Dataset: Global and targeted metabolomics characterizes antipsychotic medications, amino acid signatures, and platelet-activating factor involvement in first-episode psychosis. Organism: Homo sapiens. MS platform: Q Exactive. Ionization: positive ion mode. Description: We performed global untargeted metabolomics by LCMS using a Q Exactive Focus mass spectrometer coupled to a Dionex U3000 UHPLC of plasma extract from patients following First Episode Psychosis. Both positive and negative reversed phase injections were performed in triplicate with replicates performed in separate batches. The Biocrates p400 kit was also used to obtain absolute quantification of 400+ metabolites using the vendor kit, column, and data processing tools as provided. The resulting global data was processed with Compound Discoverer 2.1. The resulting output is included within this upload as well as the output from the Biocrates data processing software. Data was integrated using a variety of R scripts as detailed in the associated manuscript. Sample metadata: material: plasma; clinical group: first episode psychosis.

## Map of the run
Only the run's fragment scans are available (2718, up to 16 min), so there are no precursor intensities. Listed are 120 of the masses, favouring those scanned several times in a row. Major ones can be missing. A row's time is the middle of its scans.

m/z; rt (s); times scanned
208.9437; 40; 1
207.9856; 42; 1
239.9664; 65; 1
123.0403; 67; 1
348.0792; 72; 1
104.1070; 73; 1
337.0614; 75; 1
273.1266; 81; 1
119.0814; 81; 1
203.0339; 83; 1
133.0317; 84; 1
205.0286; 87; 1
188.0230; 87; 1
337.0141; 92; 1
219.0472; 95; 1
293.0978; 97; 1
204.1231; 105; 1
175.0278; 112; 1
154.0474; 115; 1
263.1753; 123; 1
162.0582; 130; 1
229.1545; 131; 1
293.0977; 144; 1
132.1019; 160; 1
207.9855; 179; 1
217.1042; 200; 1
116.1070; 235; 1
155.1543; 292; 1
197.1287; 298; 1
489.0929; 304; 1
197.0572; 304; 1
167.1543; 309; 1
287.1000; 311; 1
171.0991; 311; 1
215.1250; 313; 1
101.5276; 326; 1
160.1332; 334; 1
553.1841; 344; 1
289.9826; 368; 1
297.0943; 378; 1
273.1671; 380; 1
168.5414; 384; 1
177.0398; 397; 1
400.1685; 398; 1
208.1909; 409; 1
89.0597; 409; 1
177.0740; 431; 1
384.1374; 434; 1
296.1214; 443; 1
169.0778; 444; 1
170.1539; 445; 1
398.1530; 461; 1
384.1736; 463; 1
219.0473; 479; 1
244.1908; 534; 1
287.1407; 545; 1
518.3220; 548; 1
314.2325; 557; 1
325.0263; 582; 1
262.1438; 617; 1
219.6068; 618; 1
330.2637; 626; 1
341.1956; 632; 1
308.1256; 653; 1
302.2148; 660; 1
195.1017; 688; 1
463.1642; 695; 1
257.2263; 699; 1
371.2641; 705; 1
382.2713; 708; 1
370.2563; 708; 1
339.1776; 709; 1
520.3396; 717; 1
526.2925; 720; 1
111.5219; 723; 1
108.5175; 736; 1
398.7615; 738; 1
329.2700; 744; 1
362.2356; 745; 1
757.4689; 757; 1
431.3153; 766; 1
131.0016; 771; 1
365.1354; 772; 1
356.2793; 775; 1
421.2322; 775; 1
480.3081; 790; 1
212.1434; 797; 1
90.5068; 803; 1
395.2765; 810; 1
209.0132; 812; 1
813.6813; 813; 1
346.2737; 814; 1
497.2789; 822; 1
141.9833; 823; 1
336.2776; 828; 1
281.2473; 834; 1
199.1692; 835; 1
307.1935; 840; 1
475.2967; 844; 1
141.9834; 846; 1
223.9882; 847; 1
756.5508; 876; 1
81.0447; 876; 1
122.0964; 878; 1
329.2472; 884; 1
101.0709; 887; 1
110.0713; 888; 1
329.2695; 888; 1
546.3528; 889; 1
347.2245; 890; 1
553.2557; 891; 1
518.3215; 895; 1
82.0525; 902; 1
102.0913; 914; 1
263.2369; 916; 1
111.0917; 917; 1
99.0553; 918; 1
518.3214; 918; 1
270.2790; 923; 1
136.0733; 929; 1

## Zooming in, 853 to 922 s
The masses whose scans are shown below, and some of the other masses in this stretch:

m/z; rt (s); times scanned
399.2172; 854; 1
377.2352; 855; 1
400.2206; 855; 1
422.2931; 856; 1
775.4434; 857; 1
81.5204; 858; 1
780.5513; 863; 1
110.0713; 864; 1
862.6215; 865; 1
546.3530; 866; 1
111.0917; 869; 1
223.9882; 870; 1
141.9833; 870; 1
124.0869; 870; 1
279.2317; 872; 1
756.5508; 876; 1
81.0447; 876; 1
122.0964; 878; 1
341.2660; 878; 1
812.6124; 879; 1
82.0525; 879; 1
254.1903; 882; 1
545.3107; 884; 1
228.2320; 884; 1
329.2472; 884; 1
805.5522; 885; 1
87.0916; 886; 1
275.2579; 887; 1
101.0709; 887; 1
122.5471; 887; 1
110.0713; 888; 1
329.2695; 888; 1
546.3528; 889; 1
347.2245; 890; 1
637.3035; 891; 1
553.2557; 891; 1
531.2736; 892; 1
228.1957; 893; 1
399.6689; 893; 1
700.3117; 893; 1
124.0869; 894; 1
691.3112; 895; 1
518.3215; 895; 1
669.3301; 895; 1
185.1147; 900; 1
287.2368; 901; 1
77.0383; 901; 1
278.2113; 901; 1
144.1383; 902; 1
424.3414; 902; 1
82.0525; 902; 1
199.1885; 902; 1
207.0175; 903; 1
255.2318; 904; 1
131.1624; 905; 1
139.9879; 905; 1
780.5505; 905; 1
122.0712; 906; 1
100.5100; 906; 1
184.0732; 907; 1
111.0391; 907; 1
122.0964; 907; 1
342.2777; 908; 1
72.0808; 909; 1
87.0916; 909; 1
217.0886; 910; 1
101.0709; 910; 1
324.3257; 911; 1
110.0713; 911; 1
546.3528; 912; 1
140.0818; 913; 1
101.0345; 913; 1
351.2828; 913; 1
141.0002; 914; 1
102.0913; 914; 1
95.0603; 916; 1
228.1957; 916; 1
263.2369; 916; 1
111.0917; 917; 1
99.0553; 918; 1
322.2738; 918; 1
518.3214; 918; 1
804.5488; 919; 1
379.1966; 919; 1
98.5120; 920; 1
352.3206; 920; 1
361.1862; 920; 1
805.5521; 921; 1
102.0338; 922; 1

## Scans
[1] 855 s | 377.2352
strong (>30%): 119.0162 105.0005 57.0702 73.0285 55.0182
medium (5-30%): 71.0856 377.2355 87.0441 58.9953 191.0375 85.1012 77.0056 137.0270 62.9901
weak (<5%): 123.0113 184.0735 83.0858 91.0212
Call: Likely formula C19H36O5S ([M+H]+, ion C19H37O5S+). Class: Carboxylic acids and derivatives.
Annotated peaks:
  m/z 55.0182 C3H3O+
  m/z 57.0702 C4H9+
  m/z 58.9953 C2H3S+
  m/z 62.9901 CH3OS+
  m/z 71.0856 C5H11+
  m/z 73.0285 C3H5O2+
  m/z 77.0056 C2H5OS+
  m/z 85.1012 C6H13+
  m/z 87.0441 C4H7O2+
  m/z 105.0005 C3H5O2S+
  m/z 119.0162 C4H7O2S+
  m/z 137.0270 C4H9O3S+
  m/z 191.0375 C7H11O4S+
  m/z 377.2355 C19H37O5S+ precursor

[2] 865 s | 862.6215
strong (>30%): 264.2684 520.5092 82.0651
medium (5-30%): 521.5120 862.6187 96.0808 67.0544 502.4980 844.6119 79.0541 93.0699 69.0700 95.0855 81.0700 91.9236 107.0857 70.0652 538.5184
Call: A weak lead: Hex2Cer 34:1;O2, C46H87NO13, [M+H]+.
Annotated peaks:
  m/z 67.0544 C5H7+
  m/z 69.0700 C5H9+
  m/z 70.0652 C4H8N+
  m/z 79.0541 C6H7+
  m/z 81.0700 C6H9+
  m/z 82.0651 C5H8N+
  m/z 93.0699 C7H9+
  m/z 95.0855 C7H11+
  m/z 96.0808 C6H10N+
  m/z 107.0857 C8H11+
  m/z 264.2684 C18H34N+
  m/z 502.4980 C34H64NO+
  m/z 520.5092 C34H66NO2+
  m/z 538.5184 C34H68NO3+
  m/z 844.6119 C46H86NO12+
  m/z 862.6187 C46H88NO13+ precursor

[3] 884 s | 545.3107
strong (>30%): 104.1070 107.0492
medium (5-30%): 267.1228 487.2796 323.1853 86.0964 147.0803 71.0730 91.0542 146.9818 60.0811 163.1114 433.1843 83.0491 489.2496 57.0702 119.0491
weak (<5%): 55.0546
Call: By mass alone: 107.0492 C7H7O+, 104.1070 C5H14NO+, 91.0542 C7H7+, 86.0964 C5H12N+, 83.0491 C5H7O+, 60.0811 C3H10N+, 57.0702 C4H9+. Commonly read as 104.1070 (choline), though other structures fit.

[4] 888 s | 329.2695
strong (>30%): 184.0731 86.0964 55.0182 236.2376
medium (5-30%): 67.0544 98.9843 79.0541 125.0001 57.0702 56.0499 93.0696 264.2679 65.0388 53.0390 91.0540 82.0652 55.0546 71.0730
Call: By mass alone: 93.0696 C7H9+, 91.0540 C7H7+, 86.0964 C5H12N+, 82.0652 C5H8N+, 79.0541 C6H7+, 67.0544 C5H7+, 65.0388 C5H5+, 57.0702 C4H9+, 56.0499 C3H6N+, 55.0546 C4H7+, 55.0182 C3H3O+, 53.0390 C4H5+.

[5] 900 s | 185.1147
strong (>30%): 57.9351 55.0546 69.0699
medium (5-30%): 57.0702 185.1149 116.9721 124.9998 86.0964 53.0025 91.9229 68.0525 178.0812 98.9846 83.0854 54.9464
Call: By mass alone: 57.0702 C4H9+.

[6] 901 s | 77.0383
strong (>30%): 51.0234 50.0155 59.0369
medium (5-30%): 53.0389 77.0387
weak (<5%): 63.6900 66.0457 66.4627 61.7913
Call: Composition C6H5+; not identified further. Possibly formed in the source.
Annotated peaks:
  m/z 50.0155 C4H2+•
  m/z 51.0234 C4H3+
  m/z 77.0387 C6H5+ precursor

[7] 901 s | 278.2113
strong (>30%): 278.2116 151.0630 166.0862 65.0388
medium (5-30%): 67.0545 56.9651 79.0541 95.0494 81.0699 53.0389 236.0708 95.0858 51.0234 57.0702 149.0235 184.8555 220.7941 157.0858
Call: [M+H]+ of C17H27NO2, probably 2-Ethylhexyl 4-(dimethylamino)benzoate, CCCCC(CC)COC(=O)c1ccc(N(C)C)cc1. Class: Benzene and substituted derivatives.
Structure candidates for C17H27NO2 [M+H]+, most likely first:
  2-Ethylhexyl 4-(dimethylamino)benzoate, CCCCC(CC)COC(=O)c1ccc(N(C)C)cc1 0.90
  something else 0.10
Annotated peaks:
  m/z 51.0234 C4H3+
  m/z 53.0389 C4H5+
  m/z 57.0702 C4H9+ (piece *CCCC)
  m/z 65.0388 C5H5+
  m/z 67.0545 C5H7+
  m/z 79.0541 C6H7+
  m/z 81.0699 C6H9+
  m/z 95.0494 C6H7O+
  m/z 95.0858 C7H11+
  m/z 151.0630 C8H9NO2+•
  m/z 166.0862 C9H12NO2+ (piece *OC(=O)c1ccc(N(C)C)cc1)
  m/z 278.2116 C17H28NO2+ precursor

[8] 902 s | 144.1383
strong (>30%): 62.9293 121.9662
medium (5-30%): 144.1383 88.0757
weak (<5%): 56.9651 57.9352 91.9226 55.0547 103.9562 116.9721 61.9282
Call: Tentative composition C8H18NO+. The call may need more than this one scan. Some main peaks are unassigned, so the spectrum may be mixed.

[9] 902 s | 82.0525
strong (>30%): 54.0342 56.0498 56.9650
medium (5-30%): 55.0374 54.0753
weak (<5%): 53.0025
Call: By mass alone: 54.0342 C3H4N+.

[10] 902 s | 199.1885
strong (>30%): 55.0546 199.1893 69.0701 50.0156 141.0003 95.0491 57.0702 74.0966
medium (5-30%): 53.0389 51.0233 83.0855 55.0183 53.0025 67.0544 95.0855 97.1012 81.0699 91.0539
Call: Likely formula C12H23NO ([M+H]+, ion C12H24NO+). What was isolated is the M+1 isotope of that ion.

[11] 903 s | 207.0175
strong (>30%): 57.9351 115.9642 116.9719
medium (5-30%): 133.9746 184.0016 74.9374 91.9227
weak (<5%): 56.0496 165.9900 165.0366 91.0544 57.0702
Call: Reads as inorganic or metal-containing ion.

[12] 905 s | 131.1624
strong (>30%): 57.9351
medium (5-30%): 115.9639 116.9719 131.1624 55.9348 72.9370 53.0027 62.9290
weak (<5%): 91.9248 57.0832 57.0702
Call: Reads as inorganic or metal-containing ion.

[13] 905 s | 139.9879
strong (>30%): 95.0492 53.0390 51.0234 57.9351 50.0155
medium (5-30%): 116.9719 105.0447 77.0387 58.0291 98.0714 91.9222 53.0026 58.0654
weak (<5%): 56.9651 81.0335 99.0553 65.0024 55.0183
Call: Unknown.

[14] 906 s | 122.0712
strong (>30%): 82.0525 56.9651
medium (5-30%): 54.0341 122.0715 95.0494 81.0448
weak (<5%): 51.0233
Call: Likely formula C6H7N3 ([M+H]+, ion C6H8N3+).
Annotated peaks:
  m/z 54.0341 C3H4N+
  m/z 81.0448 C4H5N2+
  m/z 122.0715 C6H8N3+ precursor

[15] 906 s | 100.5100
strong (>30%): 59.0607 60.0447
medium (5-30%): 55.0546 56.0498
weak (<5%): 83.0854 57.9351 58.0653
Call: Not annotated.

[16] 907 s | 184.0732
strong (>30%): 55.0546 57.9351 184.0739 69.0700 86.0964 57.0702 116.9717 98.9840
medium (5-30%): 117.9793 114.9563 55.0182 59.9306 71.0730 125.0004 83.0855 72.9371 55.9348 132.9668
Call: Composition C5H15NO4P+; not identified further. This scan alone may not settle the call.
Structure candidates, most likely first:
  Phosphocholine, C[N+](C)(C)CCOP(=O)([O-])O as [M]+ 0.09
  trimethyl(1-phosphonooxyethyl)azanium, CC(OP(=O)(O)O)[N+](C)(C)C as [M]+ 0.04
  something else 0.87
Annotated peaks:
  m/z 55.0182 C3H3O+
  m/z 55.0546 C4H7+
  m/z 57.0702 C4H9+
  m/z 69.0700 C5H9+
  m/z 86.0964 C5H12N+
  m/z 98.9840 H4O4P+
  m/z 125.0004 C2H6O4P+
  m/z 184.0739 C5H15NO4P+ precursor

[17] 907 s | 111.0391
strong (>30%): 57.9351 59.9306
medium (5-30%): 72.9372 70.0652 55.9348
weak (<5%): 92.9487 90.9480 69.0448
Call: Reads as inorganic or metal-containing ion.

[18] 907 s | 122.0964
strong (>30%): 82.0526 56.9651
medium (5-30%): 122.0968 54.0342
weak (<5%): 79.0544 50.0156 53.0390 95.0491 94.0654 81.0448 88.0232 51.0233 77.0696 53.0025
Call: Composition C8H12N+; not identified further. Some main peaks are unassigned, so the spectrum may be mixed.

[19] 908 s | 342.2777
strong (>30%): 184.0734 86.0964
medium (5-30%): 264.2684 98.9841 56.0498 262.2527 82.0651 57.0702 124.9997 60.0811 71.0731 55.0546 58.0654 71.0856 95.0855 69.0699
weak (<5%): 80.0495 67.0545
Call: By mass alone: 95.0855 C7H11+, 86.0964 C5H12N+, 82.0651 C5H8N+, 71.0856 C5H11+, 69.0699 C5H9+, 60.0811 C3H10N+, 58.0654 C3H8N+, 57.0702 C4H9+, 56.0498 C3H6N+, 55.0546 C4H7+.

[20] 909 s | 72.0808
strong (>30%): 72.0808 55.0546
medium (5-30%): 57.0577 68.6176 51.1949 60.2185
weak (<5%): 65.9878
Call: Composition C4H10N+; not identified further.
Annotated peaks:
  m/z 55.0546 C4H7+
  m/z 72.0808 C4H10N+ precursor

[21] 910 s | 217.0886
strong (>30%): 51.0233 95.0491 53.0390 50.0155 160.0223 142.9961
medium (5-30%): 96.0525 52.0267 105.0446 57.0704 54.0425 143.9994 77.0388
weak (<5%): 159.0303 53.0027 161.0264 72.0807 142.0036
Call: Ranked ion formulas (unconfirmed): C10H17O3S+, score 0.20. By mass alone: 95.0491 C6H7O+, 57.0704 C4H9+, 53.0390 C4H5+, 51.0233 C4H3+.

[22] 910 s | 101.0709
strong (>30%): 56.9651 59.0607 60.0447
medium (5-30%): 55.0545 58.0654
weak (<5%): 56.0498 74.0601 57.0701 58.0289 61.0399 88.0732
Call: Composition C4H9N2O+; not identified further.
Annotated peaks:
  m/z 58.0654 C3H8N+
  m/z 59.0607 C2H7N2+
  m/z 60.0447 C2H6NO+

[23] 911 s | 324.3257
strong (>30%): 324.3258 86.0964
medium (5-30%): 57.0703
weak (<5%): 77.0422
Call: A weak lead: FA 16:0 amide of piperidine, C21H41NO, [M+H]+.
Annotated peaks:
  m/z 57.0703 C4H9+
  m/z 86.0964 C5H12N+
  m/z 324.3258 C21H42NO+ precursor

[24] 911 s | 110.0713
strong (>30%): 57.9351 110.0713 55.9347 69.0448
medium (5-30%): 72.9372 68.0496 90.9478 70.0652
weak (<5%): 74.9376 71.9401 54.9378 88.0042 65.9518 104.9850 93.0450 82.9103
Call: Reads as inorganic or metal-containing ion.

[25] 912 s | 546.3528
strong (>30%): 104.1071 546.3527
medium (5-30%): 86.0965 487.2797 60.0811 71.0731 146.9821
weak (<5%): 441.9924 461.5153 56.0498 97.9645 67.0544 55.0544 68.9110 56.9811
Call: Likely formula C26H54NO7P ([M+Na]+, ion C26H54NNaO7P+). Class: Glycerophospholipids.
Annotated peaks:
  m/z 60.0811 C3H10N+
  m/z 86.0965 C5H12N+
  m/z 104.1071 C5H14NO+
  m/z 146.9821 C2H5NaO4P+
  m/z 487.2797 C23H45NaO7P+
  m/z 546.3527 C26H54NNaO7P+ precursor

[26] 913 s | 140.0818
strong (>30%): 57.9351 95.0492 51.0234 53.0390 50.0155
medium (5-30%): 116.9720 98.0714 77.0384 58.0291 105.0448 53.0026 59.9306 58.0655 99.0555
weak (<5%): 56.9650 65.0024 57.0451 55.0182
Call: Composition C6H10N3O+; not identified further.
Annotated peaks:
  m/z 50.0155 C4H2+•
  m/z 51.0234 C4H3+
  m/z 53.0026 C3HO+
  m/z 53.0390 C4H5+
  m/z 58.0291 C2H4NO+
  m/z 58.0655 C3H8N+
  m/z 65.0024 C4HO+
  m/z 98.0714 C4H8N3+
  m/z 99.0555 C4H7N2O+
  m/z 105.0448 C6H5N2+

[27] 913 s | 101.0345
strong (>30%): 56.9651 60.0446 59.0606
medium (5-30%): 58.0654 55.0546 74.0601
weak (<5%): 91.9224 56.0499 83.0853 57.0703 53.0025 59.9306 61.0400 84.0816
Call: Tentative composition C3H5N2O2+. Some main peaks are unassigned, so the spectrum may be mixed.

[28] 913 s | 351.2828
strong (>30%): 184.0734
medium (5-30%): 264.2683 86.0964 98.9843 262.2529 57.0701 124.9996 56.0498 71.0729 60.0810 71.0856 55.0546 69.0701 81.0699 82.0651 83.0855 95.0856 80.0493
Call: By mass alone: 95.0856 C7H11+, 86.0964 C5H12N+, 83.0855 C6H11+, 82.0651 C5H8N+, 81.0699 C6H9+, 80.0493 C5H6N+, 71.0856 C5H11+, 69.0701 C5H9+, 60.0810 C3H10N+, 57.0701 C4H9+, 56.0498 C3H6N+, 55.0546 C4H7+.

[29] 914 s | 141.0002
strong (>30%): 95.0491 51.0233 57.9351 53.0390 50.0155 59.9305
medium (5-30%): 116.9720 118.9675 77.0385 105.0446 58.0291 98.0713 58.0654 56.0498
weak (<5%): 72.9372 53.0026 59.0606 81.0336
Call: Composition C6H5O2S+; not identified further. Some main peaks are unassigned, so the spectrum may be mixed.

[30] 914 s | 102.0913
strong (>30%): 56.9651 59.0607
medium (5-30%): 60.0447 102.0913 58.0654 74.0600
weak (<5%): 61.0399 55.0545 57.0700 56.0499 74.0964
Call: Composition C5H12NO+; not identified further. Some main peaks are unassigned, so the spectrum may be mixed.

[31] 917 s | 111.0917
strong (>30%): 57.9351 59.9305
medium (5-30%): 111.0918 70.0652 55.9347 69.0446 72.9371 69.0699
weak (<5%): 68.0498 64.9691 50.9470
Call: Reads as inorganic or metal-containing ion.

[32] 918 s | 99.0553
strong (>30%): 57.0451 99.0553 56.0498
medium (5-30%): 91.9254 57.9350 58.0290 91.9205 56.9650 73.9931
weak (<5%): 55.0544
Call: Likely formula C4H6N2O ([M+H]+, ion C4H7N2O+).
Structure candidates, most likely first:
  N-cyano-N-methylacetamide, CC(=O)N(C)C#N as [M+H]+ 0.06
  CC(=O)NNC(C)=O as [M+H-H2O]+ 0.06
  something else 0.88
Annotated peaks:
  m/z 56.0498 C3H6N+
  m/z 57.0451 C2H5N2+
  m/z 58.0290 C2H4NO+
  m/z 99.0553 C4H7N2O+ precursor

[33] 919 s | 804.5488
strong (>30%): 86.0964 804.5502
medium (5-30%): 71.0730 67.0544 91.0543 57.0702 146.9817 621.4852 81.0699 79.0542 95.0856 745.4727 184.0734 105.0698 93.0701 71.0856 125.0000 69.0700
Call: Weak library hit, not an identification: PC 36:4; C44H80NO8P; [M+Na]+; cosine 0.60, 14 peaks. By mass alone: 105.0698 C8H9+, 95.0856 C7H11+, 93.0701 C7H9+, 91.0543 C7H7+, 86.0964 C5H12N+, 81.0699 C6H9+, 79.0542 C6H7+, 71.0856 C5H11+, 69.0700 C5H9+, 67.0544 C5H7+, 57.0702 C4H9+. Commonly read as 91.0543 (benzyl or tropylium), though other structures fit.

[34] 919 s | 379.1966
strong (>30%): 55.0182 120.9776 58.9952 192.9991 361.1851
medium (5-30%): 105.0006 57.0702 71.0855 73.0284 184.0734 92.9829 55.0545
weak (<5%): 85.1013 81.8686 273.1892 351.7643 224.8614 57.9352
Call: Likely 3-[(3-dodecoxy-3-oxopropyl)disulfanyl]propanoic acid, CCCCCCCCCCCCOC(=O)CCSSCCC(=O)O or a close isomer (C18H34O4S2, [M+H]+). Class: Carboxylic acids and derivatives.
Annotated peaks:
  m/z 55.0182 C3H3O+
  m/z 55.0545 C4H7+
  m/z 57.0702 C4H9+
  m/z 58.9952 C2H3S+
  m/z 71.0855 C5H11+
  m/z 73.0284 C3H5O2+
  m/z 85.1013 C6H13+
  m/z 92.9829 C2H5S2+
  m/z 105.0006 C3H5O2S+
  m/z 120.9776 C3H5OS2+
  m/z 192.9991 C6H9O3S2+
  m/z 273.1892 C15H29O2S+
  m/z 361.1851 C18H33O3S2+

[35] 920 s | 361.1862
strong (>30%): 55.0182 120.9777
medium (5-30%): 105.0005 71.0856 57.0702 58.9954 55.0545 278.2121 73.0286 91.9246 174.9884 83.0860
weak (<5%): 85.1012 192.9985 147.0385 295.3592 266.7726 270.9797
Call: Comes out with scan 34, and together they fit one molecule, C18H34O4S2, as [M+H]+ there and [M+H-H2O]+ here. So this ion is probably C18H33O3S2+.
Annotated peaks:
  m/z 55.0182 C3H3O+
  m/z 55.0545 C4H7+
  m/z 57.0702 C4H9+
  m/z 58.9954 C2H3S+
  m/z 71.0856 C5H11+
  m/z 73.0286 C3H5O2+
  m/z 83.0860 C6H11+
  m/z 85.1012 C6H13+
  m/z 105.0005 C3H5O2S+
  m/z 120.9777 C3H5OS2+
  m/z 174.9884 C6H7O2S2+
  m/z 192.9985 C6H9O3S2+

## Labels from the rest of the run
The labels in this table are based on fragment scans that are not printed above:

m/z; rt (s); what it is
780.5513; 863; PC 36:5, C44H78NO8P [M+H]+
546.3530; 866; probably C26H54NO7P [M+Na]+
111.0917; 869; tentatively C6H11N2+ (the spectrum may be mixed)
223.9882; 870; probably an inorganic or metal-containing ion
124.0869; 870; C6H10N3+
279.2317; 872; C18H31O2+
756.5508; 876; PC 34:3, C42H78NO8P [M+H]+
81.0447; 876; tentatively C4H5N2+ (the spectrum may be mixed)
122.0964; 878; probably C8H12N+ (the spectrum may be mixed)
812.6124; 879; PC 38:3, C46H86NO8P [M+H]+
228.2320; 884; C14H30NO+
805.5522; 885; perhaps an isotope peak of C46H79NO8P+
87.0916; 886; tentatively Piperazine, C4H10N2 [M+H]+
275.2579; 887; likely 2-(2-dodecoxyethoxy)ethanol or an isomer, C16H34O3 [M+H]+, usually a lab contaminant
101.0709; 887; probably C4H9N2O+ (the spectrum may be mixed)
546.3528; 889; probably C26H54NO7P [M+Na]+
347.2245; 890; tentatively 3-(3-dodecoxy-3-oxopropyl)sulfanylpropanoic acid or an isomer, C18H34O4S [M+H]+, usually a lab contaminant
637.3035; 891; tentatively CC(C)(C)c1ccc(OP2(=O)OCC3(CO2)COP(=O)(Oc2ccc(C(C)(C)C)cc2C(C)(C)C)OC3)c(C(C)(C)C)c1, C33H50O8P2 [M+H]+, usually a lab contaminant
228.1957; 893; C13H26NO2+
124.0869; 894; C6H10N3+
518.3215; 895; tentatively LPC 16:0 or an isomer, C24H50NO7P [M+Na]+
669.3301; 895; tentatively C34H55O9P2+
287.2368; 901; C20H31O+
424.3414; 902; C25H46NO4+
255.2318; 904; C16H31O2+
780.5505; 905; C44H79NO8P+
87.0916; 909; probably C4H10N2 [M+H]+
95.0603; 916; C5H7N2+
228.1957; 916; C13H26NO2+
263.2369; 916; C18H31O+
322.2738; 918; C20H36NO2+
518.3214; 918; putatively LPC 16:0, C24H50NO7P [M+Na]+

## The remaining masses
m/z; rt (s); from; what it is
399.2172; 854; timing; probably [M+Na]+ of the molecule that gives 377.2352 (C19H36O5S)
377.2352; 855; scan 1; probably C19H36O5S [M+H]+
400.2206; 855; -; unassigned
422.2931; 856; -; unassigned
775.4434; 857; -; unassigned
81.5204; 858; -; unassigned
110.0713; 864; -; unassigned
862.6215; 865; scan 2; tentatively Hex2Cer 34:1;O2, C46H87NO13 [M+H]+
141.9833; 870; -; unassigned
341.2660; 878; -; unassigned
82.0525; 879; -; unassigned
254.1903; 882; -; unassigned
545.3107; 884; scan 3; unassigned
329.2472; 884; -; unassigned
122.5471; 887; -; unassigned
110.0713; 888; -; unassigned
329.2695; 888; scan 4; unassigned
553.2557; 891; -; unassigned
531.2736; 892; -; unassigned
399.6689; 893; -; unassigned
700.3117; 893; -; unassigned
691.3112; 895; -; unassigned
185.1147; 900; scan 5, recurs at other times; unassigned (perhaps background, or a peak's tail)
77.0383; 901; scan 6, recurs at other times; probably C6H5+ (perhaps background, or a peak's tail)
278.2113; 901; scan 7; likely 2-Ethylhexyl 4-(dimethylamino)benzoate, C17H27NO2 [M+H]+
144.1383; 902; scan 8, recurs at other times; tentatively C8H18NO+ (the spectrum may be mixed) (perhaps background, or a peak's tail)
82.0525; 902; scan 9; unassigned
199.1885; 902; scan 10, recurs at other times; perhaps an isotope peak of C12H24NO+ (perhaps background, or a peak's tail)
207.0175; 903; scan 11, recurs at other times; probably an inorganic or metal-containing ion (perhaps background, or a peak's tail)
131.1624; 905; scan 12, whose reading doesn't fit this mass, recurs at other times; unassigned (perhaps background, or a peak's tail)
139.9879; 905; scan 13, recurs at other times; unassigned (perhaps background, or a peak's tail)
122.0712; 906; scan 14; probably C6H7N3 [M+H]+
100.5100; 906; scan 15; unassigned
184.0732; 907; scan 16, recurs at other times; probably C5H15NO4P+ (perhaps background, or a peak's tail)
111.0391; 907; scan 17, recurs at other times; probably an inorganic or metal-containing ion (perhaps background, or a peak's tail)
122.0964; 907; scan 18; probably C8H12N+ (the spectrum may be mixed)
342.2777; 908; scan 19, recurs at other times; unassigned (perhaps background, or a peak's tail)
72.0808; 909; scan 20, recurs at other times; C4H10N+ (perhaps background, or a peak's tail)
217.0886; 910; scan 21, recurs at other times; unassigned (perhaps background, or a peak's tail)
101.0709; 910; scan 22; C4H9N2O+
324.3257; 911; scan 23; tentatively FA 16:0 amide of piperidine, C21H41NO [M+H]+
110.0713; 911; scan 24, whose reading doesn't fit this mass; unassigned
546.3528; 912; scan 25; probably C26H54NO7P [M+Na]+
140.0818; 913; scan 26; C6H10N3O+
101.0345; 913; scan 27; tentatively C3H5N2O2+ (the spectrum may be mixed)
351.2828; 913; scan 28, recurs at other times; unassigned (perhaps background, or a peak's tail)
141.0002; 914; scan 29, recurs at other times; probably C6H5O2S+ (the spectrum may be mixed) (perhaps background, or a peak's tail)
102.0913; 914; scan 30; probably C5H12NO+ (the spectrum may be mixed)
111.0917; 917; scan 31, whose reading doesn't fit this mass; unassigned
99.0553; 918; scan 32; probably C4H6N2O [M+H]+
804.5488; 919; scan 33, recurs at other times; unassigned (perhaps background, or a peak's tail)
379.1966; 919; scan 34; likely 3-[(3-dodecoxy-3-oxopropyl)disulfanyl]propanoic acid or an isomer, C18H34O4S2 [M+H]+
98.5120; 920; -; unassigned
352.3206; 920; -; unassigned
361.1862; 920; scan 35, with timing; probably [M+H-H2O]+ of the molecule that gives 379.1966 (C18H34O4S2)
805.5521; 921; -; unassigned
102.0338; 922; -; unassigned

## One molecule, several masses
- At 855 s, 2 masses probably come from one molecule, C19H36O5S: 377.2352 [M+H]+ and 399.2172 [M+Na]+.
- At 919 s, 2 masses probably come from one molecule, likely 3-[(3-dodecoxy-3-oxopropyl)disulfanyl]propanoic acid or an isomer (C18H34O4S2): 379.1966 [M+H]+ and 361.1862 [M+H-H2O]+.